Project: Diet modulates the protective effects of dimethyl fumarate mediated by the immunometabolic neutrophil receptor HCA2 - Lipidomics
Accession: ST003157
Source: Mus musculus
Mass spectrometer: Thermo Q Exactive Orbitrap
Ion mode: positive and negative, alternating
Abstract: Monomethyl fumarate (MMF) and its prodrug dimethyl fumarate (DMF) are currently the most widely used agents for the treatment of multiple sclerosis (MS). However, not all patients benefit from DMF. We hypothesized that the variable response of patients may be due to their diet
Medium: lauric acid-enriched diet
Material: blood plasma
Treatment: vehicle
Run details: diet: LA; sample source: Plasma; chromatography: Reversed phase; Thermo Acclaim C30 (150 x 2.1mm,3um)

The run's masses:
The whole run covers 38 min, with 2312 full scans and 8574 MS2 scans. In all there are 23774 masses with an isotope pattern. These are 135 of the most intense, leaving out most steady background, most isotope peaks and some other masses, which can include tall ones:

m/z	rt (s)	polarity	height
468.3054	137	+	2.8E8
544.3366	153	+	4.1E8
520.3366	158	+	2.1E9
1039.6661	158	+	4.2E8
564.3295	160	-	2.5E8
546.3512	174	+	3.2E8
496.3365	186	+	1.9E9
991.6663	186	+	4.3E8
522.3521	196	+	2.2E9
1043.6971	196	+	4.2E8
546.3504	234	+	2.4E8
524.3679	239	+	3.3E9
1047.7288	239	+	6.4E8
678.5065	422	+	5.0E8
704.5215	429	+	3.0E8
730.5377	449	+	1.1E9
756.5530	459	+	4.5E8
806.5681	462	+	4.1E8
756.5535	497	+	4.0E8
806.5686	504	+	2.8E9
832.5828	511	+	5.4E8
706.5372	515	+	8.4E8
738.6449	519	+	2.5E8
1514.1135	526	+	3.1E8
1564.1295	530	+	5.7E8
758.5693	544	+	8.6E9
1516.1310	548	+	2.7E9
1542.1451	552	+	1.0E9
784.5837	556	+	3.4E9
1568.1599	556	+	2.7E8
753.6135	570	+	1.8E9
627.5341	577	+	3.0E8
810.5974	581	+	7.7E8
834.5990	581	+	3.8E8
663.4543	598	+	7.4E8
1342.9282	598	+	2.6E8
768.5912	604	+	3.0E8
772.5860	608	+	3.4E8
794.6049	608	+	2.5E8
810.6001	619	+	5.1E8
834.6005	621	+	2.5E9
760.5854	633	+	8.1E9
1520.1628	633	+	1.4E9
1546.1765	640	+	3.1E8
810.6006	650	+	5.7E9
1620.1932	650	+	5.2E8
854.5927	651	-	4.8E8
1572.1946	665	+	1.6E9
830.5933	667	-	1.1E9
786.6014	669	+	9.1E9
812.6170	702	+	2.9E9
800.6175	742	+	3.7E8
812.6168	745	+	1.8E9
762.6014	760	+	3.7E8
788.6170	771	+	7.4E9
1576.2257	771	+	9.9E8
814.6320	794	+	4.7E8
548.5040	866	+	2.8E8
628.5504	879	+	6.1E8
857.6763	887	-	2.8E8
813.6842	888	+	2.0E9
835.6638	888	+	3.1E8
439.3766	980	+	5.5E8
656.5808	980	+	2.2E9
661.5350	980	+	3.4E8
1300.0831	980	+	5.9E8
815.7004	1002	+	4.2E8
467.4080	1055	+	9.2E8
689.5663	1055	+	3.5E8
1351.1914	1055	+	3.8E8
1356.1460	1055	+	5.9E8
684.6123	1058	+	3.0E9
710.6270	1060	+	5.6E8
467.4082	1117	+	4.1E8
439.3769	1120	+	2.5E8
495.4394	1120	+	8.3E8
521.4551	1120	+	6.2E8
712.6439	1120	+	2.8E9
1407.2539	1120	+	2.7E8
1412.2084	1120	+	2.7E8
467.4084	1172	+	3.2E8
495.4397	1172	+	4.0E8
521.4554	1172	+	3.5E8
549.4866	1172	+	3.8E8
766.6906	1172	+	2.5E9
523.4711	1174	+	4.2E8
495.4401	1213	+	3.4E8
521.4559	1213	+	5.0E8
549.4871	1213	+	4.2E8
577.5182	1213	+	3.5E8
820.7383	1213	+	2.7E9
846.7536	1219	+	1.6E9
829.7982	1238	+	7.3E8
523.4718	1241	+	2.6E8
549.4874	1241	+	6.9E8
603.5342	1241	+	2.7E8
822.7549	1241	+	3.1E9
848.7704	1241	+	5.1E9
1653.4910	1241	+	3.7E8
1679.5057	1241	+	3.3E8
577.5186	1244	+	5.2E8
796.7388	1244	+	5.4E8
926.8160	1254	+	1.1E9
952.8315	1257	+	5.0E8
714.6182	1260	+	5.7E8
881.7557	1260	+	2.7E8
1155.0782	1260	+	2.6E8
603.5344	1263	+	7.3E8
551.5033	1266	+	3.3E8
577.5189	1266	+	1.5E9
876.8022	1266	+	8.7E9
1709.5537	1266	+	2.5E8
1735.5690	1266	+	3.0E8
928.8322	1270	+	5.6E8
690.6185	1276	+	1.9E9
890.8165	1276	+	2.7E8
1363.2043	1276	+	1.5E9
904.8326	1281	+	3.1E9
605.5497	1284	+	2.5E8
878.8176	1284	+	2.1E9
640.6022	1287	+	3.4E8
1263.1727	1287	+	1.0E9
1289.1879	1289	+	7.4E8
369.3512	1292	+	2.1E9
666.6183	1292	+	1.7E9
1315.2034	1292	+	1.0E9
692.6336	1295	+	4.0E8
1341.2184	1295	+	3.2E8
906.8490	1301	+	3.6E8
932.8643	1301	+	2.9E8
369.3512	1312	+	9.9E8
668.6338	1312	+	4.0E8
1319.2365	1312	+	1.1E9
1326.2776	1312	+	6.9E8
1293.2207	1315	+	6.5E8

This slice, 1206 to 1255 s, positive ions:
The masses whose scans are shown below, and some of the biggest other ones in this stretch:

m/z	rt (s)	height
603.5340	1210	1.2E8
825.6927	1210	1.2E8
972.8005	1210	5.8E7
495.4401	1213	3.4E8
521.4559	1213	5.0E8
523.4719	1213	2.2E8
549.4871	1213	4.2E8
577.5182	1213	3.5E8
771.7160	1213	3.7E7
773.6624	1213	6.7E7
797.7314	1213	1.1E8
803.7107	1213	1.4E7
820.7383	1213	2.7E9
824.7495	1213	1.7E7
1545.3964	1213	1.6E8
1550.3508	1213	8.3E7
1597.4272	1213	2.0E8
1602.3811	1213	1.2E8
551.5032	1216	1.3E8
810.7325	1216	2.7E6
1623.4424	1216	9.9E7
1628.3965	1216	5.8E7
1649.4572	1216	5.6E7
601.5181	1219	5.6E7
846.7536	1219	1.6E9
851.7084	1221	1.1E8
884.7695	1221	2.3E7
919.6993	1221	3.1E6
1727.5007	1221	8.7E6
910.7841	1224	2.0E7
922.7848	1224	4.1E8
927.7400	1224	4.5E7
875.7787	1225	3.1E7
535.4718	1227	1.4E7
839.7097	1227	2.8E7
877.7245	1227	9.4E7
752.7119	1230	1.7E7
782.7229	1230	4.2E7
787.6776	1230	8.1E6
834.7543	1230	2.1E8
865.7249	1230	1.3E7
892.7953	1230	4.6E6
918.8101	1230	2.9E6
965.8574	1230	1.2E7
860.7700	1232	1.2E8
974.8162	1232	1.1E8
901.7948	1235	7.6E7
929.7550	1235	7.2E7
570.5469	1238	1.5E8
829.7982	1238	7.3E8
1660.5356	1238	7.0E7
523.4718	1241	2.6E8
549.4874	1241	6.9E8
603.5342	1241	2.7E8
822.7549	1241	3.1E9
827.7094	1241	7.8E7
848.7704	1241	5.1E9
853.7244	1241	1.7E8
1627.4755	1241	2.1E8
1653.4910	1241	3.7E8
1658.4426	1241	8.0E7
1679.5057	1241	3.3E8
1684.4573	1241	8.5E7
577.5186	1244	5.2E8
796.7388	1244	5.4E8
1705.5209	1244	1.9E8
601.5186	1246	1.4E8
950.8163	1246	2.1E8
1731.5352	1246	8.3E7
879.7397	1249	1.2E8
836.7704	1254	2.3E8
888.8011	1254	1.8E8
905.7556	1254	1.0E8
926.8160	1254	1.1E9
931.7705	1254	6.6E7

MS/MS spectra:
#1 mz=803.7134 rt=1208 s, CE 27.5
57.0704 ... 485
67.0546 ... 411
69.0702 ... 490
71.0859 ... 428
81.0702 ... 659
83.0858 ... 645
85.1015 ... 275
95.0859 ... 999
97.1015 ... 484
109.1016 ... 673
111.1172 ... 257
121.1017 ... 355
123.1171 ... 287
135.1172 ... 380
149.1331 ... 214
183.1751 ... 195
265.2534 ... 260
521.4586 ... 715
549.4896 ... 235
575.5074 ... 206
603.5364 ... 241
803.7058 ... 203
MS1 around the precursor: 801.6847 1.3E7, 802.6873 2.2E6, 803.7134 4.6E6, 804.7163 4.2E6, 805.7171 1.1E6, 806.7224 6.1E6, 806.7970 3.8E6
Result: C51H95O6+; most likely C51H94O6 as [M+H]+. No structure assigned. Estimated probability 0.94. Class: Glycerolipids.
Peaks:
  57.0704 C4H9+
  67.0546 C5H7+
  69.0702 C5H9+
  71.0859 C5H11+
  81.0702 C6H9+
  83.0858 C6H11+
  85.1015 C6H13+
  95.0859 C7H11+
  97.1015 C7H13+
  109.1016 C8H13+
  111.1172 C8H15+
  121.1017 C9H13+
  123.1171 C9H15+
  135.1172 C10H15+
  149.1331 C11H17+
  183.1751 C12H23O+
  265.2534 C18H33O+
  521.4586 C33H61O4+
  549.4896 C35H65O4+
  575.5074 C37H67O4+
  603.5364 C39H71O4+
  803.7058 C51H95O6+ precursor

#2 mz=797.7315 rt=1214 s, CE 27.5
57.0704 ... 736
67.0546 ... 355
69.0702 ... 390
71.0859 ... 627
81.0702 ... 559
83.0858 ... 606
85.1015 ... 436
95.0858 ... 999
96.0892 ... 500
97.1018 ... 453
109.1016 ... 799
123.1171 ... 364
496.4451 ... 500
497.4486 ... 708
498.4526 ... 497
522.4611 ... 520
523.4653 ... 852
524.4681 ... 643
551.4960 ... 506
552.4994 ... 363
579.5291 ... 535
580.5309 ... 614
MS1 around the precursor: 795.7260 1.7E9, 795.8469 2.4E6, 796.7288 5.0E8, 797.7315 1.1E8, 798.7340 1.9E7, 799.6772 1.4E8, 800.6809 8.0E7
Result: Ion formula probably C48H97N2O6+. This ion alone may not settle the call. Estimated probability 0.60.
Peaks:
  57.0704 C4H9+
  67.0546 C5H7+
  69.0702 C5H9+
  71.0859 C5H11+
  81.0702 C6H9+
  83.0858 C6H11+
  85.1015 C6H13+
  95.0858 C7H11+
  97.1018 C7H13+
  109.1016 C8H13+
  123.1171 C9H15+
  498.4526 C30H60NO4+
  524.4681 C32H62NO4+
  552.4994 C34H66NO4+
  580.5309 C36H70NO4+

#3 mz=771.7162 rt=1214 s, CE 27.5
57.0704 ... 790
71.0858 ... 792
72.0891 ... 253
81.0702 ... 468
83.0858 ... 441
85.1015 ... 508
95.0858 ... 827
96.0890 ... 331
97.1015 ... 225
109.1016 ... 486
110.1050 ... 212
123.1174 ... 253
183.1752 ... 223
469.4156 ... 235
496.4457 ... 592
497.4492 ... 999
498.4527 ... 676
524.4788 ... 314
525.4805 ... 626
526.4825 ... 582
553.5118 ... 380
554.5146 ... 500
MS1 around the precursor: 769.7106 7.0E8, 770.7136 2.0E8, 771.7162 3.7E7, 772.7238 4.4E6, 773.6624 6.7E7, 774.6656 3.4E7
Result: Low-mass fragments fit 123.1174 C9H15+, 109.1016 C8H13+, 97.1015 C7H13+, 95.0858 C7H11+, 85.1015 C6H13+, 83.0858 C6H11+, 81.0702 C6H9+, 71.0858 C5H11+, 57.0704 C4H9+. Formula: undetermined. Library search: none.

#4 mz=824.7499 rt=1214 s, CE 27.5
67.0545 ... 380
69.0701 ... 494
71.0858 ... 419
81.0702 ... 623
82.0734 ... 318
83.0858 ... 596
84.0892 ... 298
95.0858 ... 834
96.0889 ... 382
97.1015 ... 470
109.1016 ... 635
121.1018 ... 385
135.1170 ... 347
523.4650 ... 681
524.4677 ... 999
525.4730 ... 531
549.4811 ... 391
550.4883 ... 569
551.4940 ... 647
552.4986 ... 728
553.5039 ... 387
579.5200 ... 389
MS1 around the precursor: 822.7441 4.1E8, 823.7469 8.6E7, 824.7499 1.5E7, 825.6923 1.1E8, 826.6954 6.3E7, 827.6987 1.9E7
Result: Low-mass fragments fit 135.1170 C10H15+, 121.1018 C9H13+, 109.1016 C8H13+, 97.1015 C7H13+, 95.0858 C7H11+, 83.0858 C6H11+, 81.0702 C6H9+, 71.0858 C5H11+, 69.0701 C5H9+, 67.0545 C5H7+. Formula: undetermined. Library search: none.

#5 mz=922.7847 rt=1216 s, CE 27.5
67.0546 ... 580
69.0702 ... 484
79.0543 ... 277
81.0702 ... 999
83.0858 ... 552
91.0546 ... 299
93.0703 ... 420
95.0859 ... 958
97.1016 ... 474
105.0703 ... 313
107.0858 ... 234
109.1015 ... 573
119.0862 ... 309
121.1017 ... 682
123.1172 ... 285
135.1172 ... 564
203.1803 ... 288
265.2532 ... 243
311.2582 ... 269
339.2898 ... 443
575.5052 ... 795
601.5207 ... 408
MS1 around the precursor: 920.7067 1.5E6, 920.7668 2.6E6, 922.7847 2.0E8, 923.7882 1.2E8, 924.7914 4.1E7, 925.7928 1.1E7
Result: triacylglycerol; TG 56:7; C59H100O6; [M+NH4]+.
Peaks:
  67.0546 C5H7+
  69.0702 C5H9+
  79.0543 C6H7+
  81.0702 C6H9+
  83.0858 C6H11+
  91.0546 C7H7+
  93.0703 C7H9+
  95.0859 C7H11+
  97.1016 C7H13+
  105.0703 C8H9+
  107.0858 C8H11+
  109.1015 C8H13+
  119.0862 C9H11+
  121.1017 C9H13+
  123.1172 C9H15+
  135.1172 C10H15+
  203.1803 C15H23+
  265.2532 C18H33O+
  311.2582 C19H35O3+
  339.2898 C21H39O3+
  575.5052 C37H67O4+
  601.5207 C39H69O4+

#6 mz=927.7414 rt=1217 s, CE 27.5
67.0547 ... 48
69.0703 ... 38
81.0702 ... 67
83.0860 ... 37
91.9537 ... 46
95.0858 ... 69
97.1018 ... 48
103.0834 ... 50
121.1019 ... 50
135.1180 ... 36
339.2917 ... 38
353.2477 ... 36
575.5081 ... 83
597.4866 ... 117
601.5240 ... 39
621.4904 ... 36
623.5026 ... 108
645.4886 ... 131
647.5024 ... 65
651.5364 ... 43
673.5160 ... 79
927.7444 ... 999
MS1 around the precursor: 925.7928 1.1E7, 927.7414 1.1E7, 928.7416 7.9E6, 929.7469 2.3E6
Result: Comes out with scan 5, and the two masses fit one molecule, C59H100O6, as [M+NH4]+ there and [M+Na]+ here. The ion is then C59H100NaO6+.
Peaks:
  67.0547 C5H7+
  69.0703 C5H9+
  81.0702 C6H9+
  83.0860 C6H11+
  95.0858 C7H11+
  97.1018 C7H13+
  121.1019 C9H13+
  135.1180 C10H15+
  339.2917 C21H39O3+
  575.5081 C37H67O4+
  601.5240 C39H69O4+
  927.7444 C59H100NaO6+ precursor

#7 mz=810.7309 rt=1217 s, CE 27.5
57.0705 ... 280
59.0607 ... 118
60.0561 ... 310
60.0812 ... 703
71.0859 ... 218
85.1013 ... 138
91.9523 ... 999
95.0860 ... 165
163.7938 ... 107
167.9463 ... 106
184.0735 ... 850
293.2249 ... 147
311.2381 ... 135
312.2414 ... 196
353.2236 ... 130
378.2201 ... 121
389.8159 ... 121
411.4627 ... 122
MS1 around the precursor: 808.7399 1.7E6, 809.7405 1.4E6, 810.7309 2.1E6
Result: Low-mass fragments fit 95.0860 C7H11+, 85.1013 C6H13+, 71.0859 C5H11+, 60.0812 C3H10N+, 59.0607 C2H7N2+, 57.0705 C4H9+. Formula: undetermined. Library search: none.

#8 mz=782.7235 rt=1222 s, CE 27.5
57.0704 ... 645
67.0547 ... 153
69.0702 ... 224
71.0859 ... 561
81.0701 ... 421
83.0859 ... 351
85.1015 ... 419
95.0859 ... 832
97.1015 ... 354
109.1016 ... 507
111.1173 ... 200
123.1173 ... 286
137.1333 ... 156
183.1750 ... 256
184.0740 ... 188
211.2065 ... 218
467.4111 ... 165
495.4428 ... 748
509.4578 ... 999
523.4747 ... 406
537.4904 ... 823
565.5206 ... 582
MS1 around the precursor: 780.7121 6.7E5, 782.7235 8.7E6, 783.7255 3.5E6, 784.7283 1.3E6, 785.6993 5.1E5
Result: triacylglycerol; TG 45:0; C48H92O6; [M+NH4]+.
Peaks:
  57.0704 C4H9+
  67.0547 C5H7+
  69.0702 C5H9+
  71.0859 C5H11+
  81.0701 C6H9+
  83.0859 C6H11+
  85.1015 C6H13+
  95.0859 C7H11+
  97.1015 C7H13+
  109.1016 C8H13+
  111.1173 C8H15+
  123.1173 C9H15+
  137.1333 C10H17+
  183.1750 C12H23O+
  211.2065 C14H27O+
  467.4111 C29H55O4+
  495.4428 C31H59O4+
  509.4578 C32H61O4+
  523.4747 C33H63O4+
  537.4904 C34H65O4+
  565.5206 C36H69O4+

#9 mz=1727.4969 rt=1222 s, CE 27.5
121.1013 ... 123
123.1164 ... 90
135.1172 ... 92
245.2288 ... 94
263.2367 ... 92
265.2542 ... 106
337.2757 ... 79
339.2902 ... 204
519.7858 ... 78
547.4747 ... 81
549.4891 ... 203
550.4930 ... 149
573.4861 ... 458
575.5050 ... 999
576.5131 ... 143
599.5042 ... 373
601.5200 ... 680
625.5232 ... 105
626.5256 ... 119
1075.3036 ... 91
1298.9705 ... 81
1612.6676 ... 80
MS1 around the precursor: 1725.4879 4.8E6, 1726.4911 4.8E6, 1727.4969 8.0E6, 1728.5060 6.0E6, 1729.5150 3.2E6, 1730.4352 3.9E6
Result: Ion formula C110H200NO12+; adduct and structure open. This ion alone may not settle the call. Much of the strong signal is not assigned to this ion.

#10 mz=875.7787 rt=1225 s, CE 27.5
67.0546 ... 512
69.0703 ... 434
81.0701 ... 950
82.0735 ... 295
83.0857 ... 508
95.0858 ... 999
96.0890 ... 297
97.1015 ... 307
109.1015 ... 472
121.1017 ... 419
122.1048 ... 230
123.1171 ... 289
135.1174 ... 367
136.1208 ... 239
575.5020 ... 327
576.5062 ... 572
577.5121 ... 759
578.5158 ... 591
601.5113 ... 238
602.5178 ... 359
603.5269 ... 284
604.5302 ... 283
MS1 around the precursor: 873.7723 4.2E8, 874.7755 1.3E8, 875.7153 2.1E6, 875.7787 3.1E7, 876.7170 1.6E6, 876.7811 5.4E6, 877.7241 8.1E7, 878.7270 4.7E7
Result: Ion formula C54H103N2O6+; adduct and structure open. This ion alone may not settle the call. Estimated probability 0.94.
Peaks:
  67.0546 C5H7+
  69.0703 C5H9+
  81.0701 C6H9+
  83.0857 C6H11+
  95.0858 C7H11+
  97.1015 C7H13+
  109.1015 C8H13+
  121.1017 C9H13+
  123.1171 C9H15+
  135.1174 C10H15+
  577.5121 C32H69N2O6+
  578.5158 C36H68NO4+
  602.5178 C38H68NO4+
  604.5302 C38H70NO4+

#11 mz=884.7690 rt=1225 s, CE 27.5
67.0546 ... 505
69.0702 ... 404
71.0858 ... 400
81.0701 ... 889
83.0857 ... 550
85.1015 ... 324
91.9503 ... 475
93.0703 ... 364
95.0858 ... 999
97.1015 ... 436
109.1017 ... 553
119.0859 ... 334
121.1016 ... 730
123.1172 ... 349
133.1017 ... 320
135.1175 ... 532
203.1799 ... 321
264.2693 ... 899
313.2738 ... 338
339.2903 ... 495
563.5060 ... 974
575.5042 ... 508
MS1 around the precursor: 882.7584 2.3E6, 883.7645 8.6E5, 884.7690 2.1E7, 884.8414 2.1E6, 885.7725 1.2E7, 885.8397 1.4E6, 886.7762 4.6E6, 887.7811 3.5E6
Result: Ion formula C56H102NO6+; adduct and structure open. Estimated probability 1.00. Class: Glycerolipids.
Peaks:
  67.0546 C5H7+
  69.0702 C5H9+
  71.0858 C5H11+
  81.0701 C6H9+
  83.0857 C6H11+
  85.1015 C6H13+
  93.0703 C7H9+
  95.0858 C7H11+
  97.1015 C7H13+
  109.1017 C8H13+
  119.0859 C9H11+
  121.1016 C9H13+
  123.1172 C9H15+
  133.1017 C10H13+
  135.1175 C10H15+
  203.1799 C15H23+
  264.2693 C18H34N+
  313.2738 C19H37O3+
  339.2903 C21H39O3+
  563.5060 C36H67O4+
  575.5042 C37H67O4+

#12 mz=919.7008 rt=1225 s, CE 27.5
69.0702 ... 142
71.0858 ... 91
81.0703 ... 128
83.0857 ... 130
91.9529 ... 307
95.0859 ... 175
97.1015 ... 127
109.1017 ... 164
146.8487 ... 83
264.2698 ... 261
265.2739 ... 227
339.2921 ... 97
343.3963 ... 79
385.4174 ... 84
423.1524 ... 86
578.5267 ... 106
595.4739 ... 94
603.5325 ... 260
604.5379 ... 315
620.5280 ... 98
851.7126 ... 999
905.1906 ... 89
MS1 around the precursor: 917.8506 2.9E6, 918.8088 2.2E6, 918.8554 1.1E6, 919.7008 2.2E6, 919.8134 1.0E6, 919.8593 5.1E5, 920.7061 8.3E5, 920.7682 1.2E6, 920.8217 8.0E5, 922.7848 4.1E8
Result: Low-mass fragments fit 109.1017 C8H13+, 97.1015 C7H13+, 95.0859 C7H11+, 83.0857 C6H11+, 81.0703 C6H9+, 71.0858 C5H11+, 69.0702 C5H9+. Formula: undetermined. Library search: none.

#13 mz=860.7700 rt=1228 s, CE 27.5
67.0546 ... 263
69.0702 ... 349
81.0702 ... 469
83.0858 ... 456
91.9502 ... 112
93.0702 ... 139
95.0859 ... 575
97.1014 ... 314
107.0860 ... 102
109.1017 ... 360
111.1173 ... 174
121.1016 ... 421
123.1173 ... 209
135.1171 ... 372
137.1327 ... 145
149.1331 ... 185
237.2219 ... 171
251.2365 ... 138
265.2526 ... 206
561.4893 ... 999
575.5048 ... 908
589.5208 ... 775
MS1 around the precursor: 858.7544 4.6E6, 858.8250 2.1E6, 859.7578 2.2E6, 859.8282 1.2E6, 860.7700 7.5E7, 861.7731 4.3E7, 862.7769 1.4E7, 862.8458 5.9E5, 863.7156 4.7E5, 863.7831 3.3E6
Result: [M+NH4]+ of TG 51:3, C54H98O6 (rule-based lipid annotation).
Peaks:
  67.0546 C5H7+
  69.0702 C5H9+
  81.0702 C6H9+
  83.0858 C6H11+
  93.0702 C7H9+
  95.0859 C7H11+
  97.1014 C7H13+
  107.0860 C8H11+
  109.1017 C8H13+
  111.1173 C8H15+
  121.1016 C9H13+
  123.1173 C9H15+
  135.1171 C10H15+
  137.1327 C10H17+
  149.1331 C11H17+
  237.2219 C16H29O+
  251.2365 C17H31O+
  265.2526 C18H33O+
  561.4893 C36H65O4+
  575.5048 C37H67O4+
  589.5208 C38H69O4+

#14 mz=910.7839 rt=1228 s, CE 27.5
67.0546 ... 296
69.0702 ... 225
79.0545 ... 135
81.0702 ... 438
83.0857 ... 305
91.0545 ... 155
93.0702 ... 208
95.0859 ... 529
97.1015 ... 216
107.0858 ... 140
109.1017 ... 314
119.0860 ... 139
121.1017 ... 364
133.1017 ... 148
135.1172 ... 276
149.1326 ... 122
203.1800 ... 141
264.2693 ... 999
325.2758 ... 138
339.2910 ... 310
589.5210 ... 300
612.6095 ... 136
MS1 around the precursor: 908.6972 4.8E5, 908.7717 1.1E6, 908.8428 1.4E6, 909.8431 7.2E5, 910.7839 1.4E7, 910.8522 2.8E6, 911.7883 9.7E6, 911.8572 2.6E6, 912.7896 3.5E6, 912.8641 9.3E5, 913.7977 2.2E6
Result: Ion formula C58H104NO6+; adduct and structure open. Estimated probability 0.99. Class: Glycerolipids.
Peaks:
  67.0546 C5H7+
  69.0702 C5H9+
  79.0545 C6H7+
  81.0702 C6H9+
  83.0857 C6H11+
  91.0545 C7H7+
  93.0702 C7H9+
  95.0859 C7H11+
  97.1015 C7H13+
  107.0858 C8H11+
  109.1017 C8H13+
  119.0860 C9H11+
  121.1017 C9H13+
  133.1017 C10H13+
  135.1172 C10H15+
  149.1326 C11H17+
  203.1800 C15H23+
  264.2693 C18H34N+
  325.2758 C20H37O3+
  339.2910 C21H39O3+
  589.5210 C38H69O4+
  612.6095 C42H78NO+

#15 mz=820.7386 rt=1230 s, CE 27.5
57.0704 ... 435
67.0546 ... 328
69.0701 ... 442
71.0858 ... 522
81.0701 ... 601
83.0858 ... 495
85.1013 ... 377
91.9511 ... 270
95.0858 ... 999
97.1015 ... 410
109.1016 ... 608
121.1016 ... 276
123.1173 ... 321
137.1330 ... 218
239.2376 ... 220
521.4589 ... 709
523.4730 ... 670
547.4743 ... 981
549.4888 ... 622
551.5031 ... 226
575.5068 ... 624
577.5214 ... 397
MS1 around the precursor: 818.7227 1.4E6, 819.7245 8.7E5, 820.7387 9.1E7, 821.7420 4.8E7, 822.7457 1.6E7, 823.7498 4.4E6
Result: This mass peaks at the same time as that of scan 1, and together they fit one molecule, C51H94O6, as [M+H]+ there and [M+NH4]+ here. triacylglycerol; TG 48:2; C51H94O6; [M+NH4]+.
Peaks:
  57.0704 C4H9+
  67.0546 C5H7+
  69.0701 C5H9+
  71.0858 C5H11+
  81.0701 C6H9+
  83.0858 C6H11+
  85.1013 C6H13+
  95.0858 C7H11+
  97.1015 C7H13+
  109.1016 C8H13+
  121.1016 C9H13+
  123.1173 C9H15+
  137.1330 C10H17+
  239.2376 C16H31O+
  521.4589 C33H61O4+
  523.4730 C33H63O4+
  547.4743 C35H63O4+
  549.4888 C35H65O4+
  551.5031 C35H67O4+
  575.5068 C37H67O4+
  577.5214 C37H69O4+

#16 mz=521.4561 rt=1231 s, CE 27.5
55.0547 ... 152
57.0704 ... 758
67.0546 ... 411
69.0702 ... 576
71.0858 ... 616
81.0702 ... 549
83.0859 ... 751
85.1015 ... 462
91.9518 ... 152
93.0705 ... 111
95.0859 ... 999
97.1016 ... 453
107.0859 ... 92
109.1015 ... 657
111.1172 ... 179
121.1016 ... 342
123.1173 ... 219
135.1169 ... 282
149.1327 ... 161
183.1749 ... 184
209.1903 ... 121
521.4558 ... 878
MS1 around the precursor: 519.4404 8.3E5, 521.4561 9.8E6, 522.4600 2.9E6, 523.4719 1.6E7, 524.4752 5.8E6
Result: Ion formula C33H61O4+; adduct and structure open. Estimated probability 1.00. Class: Glycerolipids.
Peaks:
  55.0547 C4H7+
  57.0704 C4H9+
  67.0546 C5H7+
  69.0702 C5H9+
  71.0858 C5H11+
  81.0702 C6H9+
  83.0859 C6H11+
  85.1015 C6H13+
  93.0705 C7H9+
  95.0859 C7H11+
  97.1016 C7H13+
  107.0859 C8H11+
  109.1015 C8H13+
  111.1172 C8H15+
  121.1016 C9H13+
  123.1173 C9H15+
  135.1169 C10H15+
  149.1327 C11H17+
  183.1749 C12H23O+
  209.1903 C14H25O+
  521.4558 C33H61O4+ precursor

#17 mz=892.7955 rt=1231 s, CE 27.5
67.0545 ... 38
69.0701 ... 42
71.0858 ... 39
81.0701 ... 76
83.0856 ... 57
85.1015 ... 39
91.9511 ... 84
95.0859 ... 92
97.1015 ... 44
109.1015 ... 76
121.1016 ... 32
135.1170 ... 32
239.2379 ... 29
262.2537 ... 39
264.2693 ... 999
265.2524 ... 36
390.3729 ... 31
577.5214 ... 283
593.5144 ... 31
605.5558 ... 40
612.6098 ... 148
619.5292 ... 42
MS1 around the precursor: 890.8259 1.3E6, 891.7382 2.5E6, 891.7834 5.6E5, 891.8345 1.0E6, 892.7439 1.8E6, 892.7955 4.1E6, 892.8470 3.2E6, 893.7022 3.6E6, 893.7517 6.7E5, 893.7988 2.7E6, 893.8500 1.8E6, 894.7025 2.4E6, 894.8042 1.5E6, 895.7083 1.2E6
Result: A weak lead: HexCer 49:1;O2, C55H107NO8, [M+H-H2O]+. Estimated probability 0.61. The spectrum may be mixed.
Peaks:
  69.0701 C5H9+
  81.0701 C6H9+
  83.0856 C6H11+
  95.0859 C7H11+
  97.1015 C7H13+
  109.1015 C8H13+
  264.2693 C18H34N+
  577.5214 C37H69O4+
  605.5558 C39H73O4+
  612.6098 C42H78NO+
  619.5292 C39H71O5+

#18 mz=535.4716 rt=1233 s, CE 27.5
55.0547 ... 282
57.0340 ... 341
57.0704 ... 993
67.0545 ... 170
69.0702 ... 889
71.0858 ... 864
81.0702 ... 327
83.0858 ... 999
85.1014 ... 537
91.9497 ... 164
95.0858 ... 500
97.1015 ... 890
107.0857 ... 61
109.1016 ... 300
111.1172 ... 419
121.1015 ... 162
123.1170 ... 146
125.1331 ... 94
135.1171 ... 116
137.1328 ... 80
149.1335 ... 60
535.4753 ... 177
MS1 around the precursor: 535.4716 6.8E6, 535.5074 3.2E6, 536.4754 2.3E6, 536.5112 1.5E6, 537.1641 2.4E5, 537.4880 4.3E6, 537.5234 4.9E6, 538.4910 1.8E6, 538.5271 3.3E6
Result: C34H63O4+; most likely C34H64O5 as [M+H-H2O]+. No structure assigned. Estimated probability 0.80. Class: Glycerolipids.
Peaks:
  55.0547 C4H7+
  57.0340 C3H5O+
  57.0704 C4H9+
  67.0545 C5H7+
  69.0702 C5H9+
  71.0858 C5H11+
  81.0702 C6H9+
  83.0858 C6H11+
  85.1014 C6H13+
  95.0858 C7H11+
  97.1015 C7H13+
  107.0857 C8H11+
  109.1016 C8H13+
  111.1172 C8H15+
  121.1015 C9H13+
  123.1170 C9H15+
  125.1331 C9H17+
  135.1171 C10H15+
  137.1328 C10H17+
  149.1335 C11H17+
  535.4753 C34H63O4+ precursor

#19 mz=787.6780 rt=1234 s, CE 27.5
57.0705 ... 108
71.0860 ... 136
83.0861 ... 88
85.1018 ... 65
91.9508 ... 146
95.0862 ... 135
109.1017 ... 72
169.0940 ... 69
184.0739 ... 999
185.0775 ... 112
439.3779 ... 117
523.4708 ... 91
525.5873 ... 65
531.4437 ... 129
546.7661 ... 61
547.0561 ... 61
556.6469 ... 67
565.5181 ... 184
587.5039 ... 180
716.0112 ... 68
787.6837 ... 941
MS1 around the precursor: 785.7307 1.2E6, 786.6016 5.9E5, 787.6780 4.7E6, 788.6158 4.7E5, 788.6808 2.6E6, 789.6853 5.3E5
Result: Comes out with scan 8, and the two masses fit one molecule, C48H92O6, as [M+NH4]+ there and [M+Na]+ here. Without that clue: Low-mass fragments fit 109.1017 C8H13+, 95.0862 C7H11+, 85.1018 C6H13+, 83.0861 C6H11+, 71.0860 C5H11+, 57.0705 C4H9+. Formula: undetermined. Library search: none.

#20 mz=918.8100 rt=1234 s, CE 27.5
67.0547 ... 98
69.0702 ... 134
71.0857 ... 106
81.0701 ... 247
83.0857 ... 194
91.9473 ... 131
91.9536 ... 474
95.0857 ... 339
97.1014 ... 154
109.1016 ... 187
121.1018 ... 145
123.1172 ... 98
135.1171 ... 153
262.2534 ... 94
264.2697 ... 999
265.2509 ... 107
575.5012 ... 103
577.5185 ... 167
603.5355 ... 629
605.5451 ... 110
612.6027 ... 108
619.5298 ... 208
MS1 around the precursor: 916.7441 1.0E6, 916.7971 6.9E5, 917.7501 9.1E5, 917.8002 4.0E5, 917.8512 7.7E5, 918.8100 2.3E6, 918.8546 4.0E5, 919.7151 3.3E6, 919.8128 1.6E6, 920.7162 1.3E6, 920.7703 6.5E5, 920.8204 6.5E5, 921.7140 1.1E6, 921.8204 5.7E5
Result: Ion formula probably C57H108NO7+. This spectrum alone may not be enough to confirm it. Estimated probability 0.68.
Peaks:
  67.0547 C5H7+
  69.0702 C5H9+
  71.0857 C5H11+
  81.0701 C6H9+
  83.0857 C6H11+
  95.0857 C7H11+
  97.1014 C7H13+
  109.1016 C8H13+
  121.1018 C9H13+
  123.1172 C9H15+
  135.1171 C10H15+
  262.2534 C18H32N+
  264.2697 C18H34N+
  575.5012 C37H67O4+
  577.5185 C37H69O4+
  603.5355 C39H71O4+
  619.5298 C39H71O5+

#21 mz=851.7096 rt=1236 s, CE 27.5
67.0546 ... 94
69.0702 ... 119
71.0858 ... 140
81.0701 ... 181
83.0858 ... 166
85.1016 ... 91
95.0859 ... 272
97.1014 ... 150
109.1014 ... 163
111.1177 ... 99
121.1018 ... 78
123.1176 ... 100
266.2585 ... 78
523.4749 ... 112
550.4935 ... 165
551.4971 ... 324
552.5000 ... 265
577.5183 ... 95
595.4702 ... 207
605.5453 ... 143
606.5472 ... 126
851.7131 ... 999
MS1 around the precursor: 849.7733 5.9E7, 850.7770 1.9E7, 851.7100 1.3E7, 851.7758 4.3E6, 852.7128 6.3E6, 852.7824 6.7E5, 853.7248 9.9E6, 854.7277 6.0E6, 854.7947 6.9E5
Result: Ion formula probably C53H96NaO6+. Estimated probability 0.87.
Peaks:
  67.0546 C5H7+
  69.0702 C5H9+
  71.0858 C5H11+
  81.0701 C6H9+
  83.0858 C6H11+
  85.1016 C6H13+
  95.0859 C7H11+
  97.1014 C7H13+
  109.1014 C8H13+
  111.1177 C8H15+
  121.1018 C9H13+
  123.1176 C9H15+
  595.4702 C37H64NaO4+
  605.5453 C37H74NaO4+
  851.7131 C53H96NaO6+ precursor

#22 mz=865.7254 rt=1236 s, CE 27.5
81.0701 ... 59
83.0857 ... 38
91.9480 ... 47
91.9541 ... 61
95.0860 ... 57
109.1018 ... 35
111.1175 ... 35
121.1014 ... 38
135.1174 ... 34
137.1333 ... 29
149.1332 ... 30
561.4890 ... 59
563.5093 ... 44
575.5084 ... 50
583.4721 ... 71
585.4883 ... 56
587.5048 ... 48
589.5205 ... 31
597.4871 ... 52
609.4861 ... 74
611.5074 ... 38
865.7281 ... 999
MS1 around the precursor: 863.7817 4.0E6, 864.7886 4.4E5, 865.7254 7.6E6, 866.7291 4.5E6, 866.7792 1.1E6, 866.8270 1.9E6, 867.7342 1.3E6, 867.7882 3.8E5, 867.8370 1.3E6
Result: Appears at about the same time as scan 13, and the two masses fit one molecule, C54H98O6, as [M+NH4]+ there and [M+Na]+ here. The ion is then C54H98NaO6+.
Peaks:
  81.0701 C6H9+
  83.0857 C6H11+
  95.0860 C7H11+
  109.1018 C8H13+
  111.1175 C8H15+
  121.1014 C9H13+
  135.1174 C10H15+
  137.1333 C10H17+
  149.1332 C11H17+
  563.5093 C36H67O4+
  575.5084 C37H67O4+
  609.4861 C38H66NaO4+
  865.7281 C54H98NaO6+ precursor

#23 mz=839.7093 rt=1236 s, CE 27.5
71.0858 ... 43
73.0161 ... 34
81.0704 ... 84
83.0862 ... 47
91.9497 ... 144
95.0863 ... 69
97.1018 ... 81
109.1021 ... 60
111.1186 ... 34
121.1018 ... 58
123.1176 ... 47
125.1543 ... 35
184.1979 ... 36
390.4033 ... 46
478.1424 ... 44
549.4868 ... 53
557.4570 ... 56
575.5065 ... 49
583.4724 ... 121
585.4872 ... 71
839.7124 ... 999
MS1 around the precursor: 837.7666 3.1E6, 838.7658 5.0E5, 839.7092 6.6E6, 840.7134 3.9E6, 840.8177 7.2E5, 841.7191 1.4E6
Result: Ion formula C52H96NaO6+; adduct and structure open. Estimated probability 0.95. Class: Glycerolipids. This scan alone may not settle the call.
Peaks:
  71.0858 C5H11+
  81.0704 C6H9+
  83.0862 C6H11+
  95.0863 C7H11+
  97.1018 C7H13+
  109.1021 C8H13+
  121.1018 C9H13+
  123.1176 C9H15+
  583.4724 C36H64NaO4+
  839.7124 C52H96NaO6+ precursor

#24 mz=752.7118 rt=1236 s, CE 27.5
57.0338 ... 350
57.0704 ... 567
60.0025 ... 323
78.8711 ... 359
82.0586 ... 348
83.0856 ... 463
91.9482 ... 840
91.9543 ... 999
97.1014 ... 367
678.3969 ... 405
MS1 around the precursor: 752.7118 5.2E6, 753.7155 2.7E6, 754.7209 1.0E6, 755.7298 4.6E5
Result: Ion formula probably C47H94NO5+. Much of the strong signal is not assigned to this ion.

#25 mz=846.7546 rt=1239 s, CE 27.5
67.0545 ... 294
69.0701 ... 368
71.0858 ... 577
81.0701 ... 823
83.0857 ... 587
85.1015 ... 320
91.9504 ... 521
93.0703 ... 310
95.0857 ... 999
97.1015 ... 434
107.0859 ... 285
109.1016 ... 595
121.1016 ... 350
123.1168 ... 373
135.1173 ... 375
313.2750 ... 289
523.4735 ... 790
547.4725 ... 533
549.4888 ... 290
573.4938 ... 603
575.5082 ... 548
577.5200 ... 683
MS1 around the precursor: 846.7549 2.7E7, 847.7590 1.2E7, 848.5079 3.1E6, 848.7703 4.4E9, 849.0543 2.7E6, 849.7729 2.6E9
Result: Ion formula C53H100NO6+; adduct and structure open. Estimated probability 1.00. Class: Glycerolipids.
Peaks:
  67.0545 C5H7+
  69.0701 C5H9+
  71.0858 C5H11+
  81.0701 C6H9+
  83.0857 C6H11+
  85.1015 C6H13+
  93.0703 C7H9+
  95.0857 C7H11+
  97.1015 C7H13+
  107.0859 C8H11+
  109.1016 C8H13+
  121.1016 C9H13+
  123.1168 C9H15+
  135.1173 C10H15+
  313.2750 C19H37O3+
  523.4735 C33H63O4+
  547.4725 C35H63O4+
  549.4888 C35H65O4+
  573.4938 C37H65O4+
  575.5082 C37H67O4+
  577.5200 C37H69O4+

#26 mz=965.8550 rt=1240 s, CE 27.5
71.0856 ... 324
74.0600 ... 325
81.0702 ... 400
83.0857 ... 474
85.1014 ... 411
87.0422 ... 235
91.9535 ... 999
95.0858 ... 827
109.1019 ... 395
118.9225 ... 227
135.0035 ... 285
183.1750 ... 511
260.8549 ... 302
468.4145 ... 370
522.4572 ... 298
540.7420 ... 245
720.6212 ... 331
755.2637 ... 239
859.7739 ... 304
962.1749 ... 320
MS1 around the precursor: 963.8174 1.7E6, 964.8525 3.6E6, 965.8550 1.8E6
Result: Low-mass fragments fit 109.1019 C8H13+, 95.0858 C7H11+, 85.1014 C6H13+, 83.0857 C6H11+, 81.0702 C6H9+, 74.0600 C3H8NO+, 71.0856 C5H11+. Formula: undetermined. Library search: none.

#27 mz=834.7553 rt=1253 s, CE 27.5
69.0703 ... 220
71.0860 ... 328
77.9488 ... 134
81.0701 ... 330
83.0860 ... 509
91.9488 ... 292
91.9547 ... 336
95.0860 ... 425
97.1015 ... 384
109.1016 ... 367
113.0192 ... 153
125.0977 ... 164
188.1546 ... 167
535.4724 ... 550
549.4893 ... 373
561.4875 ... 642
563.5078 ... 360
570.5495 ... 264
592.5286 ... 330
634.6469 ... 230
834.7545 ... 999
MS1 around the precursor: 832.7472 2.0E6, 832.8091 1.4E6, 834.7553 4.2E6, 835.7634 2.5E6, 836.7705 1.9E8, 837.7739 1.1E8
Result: Ion formula C52H100NO6+; adduct and structure open. Estimated probability 1.00. Class: Glycerolipids.
Peaks:
  69.0703 C5H9+
  71.0860 C5H11+
  81.0701 C6H9+
  83.0860 C6H11+
  95.0860 C7H11+
  97.1015 C7H13+
  109.1016 C8H13+
  125.0977 C8H13O+
  535.4724 C34H63O4+
  549.4893 C35H65O4+
  561.4875 C36H65O4+
  563.5078 C36H67O4+
  570.5495 C35H72NO4+
  592.5286 C37H70NO4+
  634.6469 C42H84NO2+
  834.7545 C52H100NO6+ precursor

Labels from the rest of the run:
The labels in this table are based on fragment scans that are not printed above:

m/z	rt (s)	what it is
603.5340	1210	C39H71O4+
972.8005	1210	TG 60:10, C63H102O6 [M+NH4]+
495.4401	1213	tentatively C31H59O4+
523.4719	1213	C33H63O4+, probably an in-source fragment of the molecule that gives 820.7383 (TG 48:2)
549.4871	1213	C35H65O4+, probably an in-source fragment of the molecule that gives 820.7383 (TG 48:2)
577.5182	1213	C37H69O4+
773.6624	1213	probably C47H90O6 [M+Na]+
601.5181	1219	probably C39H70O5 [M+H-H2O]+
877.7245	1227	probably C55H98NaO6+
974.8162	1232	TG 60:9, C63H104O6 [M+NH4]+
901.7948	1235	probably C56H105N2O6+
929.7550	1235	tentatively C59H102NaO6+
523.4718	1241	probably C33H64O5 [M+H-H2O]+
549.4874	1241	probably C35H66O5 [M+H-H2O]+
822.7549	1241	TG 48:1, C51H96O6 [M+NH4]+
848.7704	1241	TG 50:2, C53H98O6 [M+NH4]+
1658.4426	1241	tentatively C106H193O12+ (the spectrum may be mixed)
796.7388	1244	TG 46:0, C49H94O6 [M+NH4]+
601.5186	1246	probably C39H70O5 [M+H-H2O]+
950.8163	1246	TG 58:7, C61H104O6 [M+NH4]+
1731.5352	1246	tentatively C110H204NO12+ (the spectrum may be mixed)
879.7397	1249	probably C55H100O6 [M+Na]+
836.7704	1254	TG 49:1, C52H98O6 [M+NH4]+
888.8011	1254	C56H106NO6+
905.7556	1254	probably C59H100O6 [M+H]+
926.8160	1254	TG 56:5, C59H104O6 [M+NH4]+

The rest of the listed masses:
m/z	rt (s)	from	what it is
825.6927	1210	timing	probably [M+Na]+ of the molecule that gives 820.7383 (TG 48:2)
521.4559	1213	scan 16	C33H61O4+
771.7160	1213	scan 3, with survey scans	probably an isotope peak of 768.7073
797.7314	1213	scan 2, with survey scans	probably an isotope peak of 794.7231, and not the ion that its scan alone suggests
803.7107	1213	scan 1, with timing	probably [M+H]+ of the molecule that gives 820.7383 (TG 48:2)
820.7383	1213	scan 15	TG 48:2, C51H94O6 [M+NH4]+
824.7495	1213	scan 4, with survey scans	probably an isotope peak of 820.7383
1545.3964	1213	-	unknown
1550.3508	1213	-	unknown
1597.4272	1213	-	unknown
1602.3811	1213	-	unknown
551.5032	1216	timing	probably an in-source fragment of the molecule that gives 820.7383 (TG 48:2)
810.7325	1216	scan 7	unknown
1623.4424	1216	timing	probably [2M+NH4]+ of the molecule that gives 820.7383 (TG 48:2)
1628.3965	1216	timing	probably [2M+Na]+ of the molecule that gives 820.7383 (TG 48:2)
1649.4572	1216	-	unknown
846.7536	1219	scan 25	C53H100NO6+
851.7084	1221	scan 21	tentatively C53H96NaO6+
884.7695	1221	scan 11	C56H102NO6+
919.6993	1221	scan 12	unknown
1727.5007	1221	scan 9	probably C110H200NO12+ (the spectrum may be mixed)
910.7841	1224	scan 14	C58H104NO6+
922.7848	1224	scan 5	TG 56:7, C59H100O6 [M+NH4]+
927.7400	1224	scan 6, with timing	probably [M+Na]+ of the molecule that gives 922.7848 (TG 56:7)
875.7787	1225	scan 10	probably C54H103N2O6+
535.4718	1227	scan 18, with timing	C34H63O4+, probably an in-source fragment of the molecule that gives 834.7543 (C52H100NO6+)
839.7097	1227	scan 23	probably C52H96NaO6+
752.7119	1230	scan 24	tentatively C47H94NO5+ (the spectrum may be mixed)
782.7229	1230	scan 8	TG 45:0, C48H92O6 [M+NH4]+
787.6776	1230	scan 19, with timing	probably [M+Na]+ of the molecule that gives 782.7229 (TG 45:0)
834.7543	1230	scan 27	C52H100NO6+
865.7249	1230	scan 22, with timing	probably [M+Na]+ of the molecule that gives 860.7700 (TG 51:3)
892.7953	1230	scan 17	tentatively HexCer 49:1;O2, C55H107NO8 [M+H-H2O]+ (the spectrum may be mixed)
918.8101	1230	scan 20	tentatively C57H108NO7+
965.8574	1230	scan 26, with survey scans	probably an isotope peak of 964.8535
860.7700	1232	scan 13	TG 51:3, C54H98O6 [M+NH4]+
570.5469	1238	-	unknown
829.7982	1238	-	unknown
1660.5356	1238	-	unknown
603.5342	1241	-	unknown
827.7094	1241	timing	probably [M+Na]+ of the molecule that gives 822.7549 (TG 48:1)
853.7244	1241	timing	probably [M+Na]+ of the molecule that gives 848.7704 (TG 50:2)
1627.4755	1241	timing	probably [2M+NH4]+ of the molecule that gives 822.7549 (TG 48:1)
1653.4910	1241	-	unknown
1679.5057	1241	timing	probably [2M+NH4]+ of the molecule that gives 848.7704 (TG 50:2)
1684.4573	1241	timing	probably [2M+Na]+ of the molecule that gives 848.7704 (TG 50:2)
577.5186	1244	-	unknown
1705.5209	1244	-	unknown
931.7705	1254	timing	probably [M+Na]+ of the molecule that gives 926.8160 (TG 56:5)

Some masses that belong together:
- At 1213 s, 8 masses probably come from one molecule, TG 48:2 (C51H94O6): 820.7383 [M+NH4]+, 803.7107 [M+H]+, 825.6927 [M+Na]+, 1628.3965 [2M+Na]+, 1623.4424 [2M+NH4]+, 523.4719 fragment, 549.4871 fragment and 551.5032 fragment.
- At 1224 s, 2 masses probably come from one molecule, TG 56:7 (C59H100O6): 922.7848 [M+NH4]+ and 927.7400 [M+Na]+.
- At 1230 s, 2 masses probably come from one molecule, TG 45:0 (C48H92O6): 782.7229 [M+NH4]+ and 787.6776 [M+Na]+.
- At 1232 s, 2 masses probably come from one molecule, TG 51:3 (C54H98O6): 860.7700 [M+NH4]+ and 865.7249 [M+Na]+.
- At 1241 s, 4 masses probably come from one molecule, TG 50:2 (C53H98O6): 848.7704 [M+NH4]+, 853.7244 [M+Na]+, 1684.4573 [2M+Na]+ and 1679.5057 [2M+NH4]+.
- At 1241 s, 3 masses probably come from one molecule, TG 48:1 (C51H96O6): 822.7549 [M+NH4]+, 827.7094 [M+Na]+ and 1627.4755 [2M+NH4]+.
- At 1254 s, 2 masses probably come from one molecule, TG 56:5 (C59H104O6): 926.8160 [M+NH4]+ and 931.7705 [M+Na]+.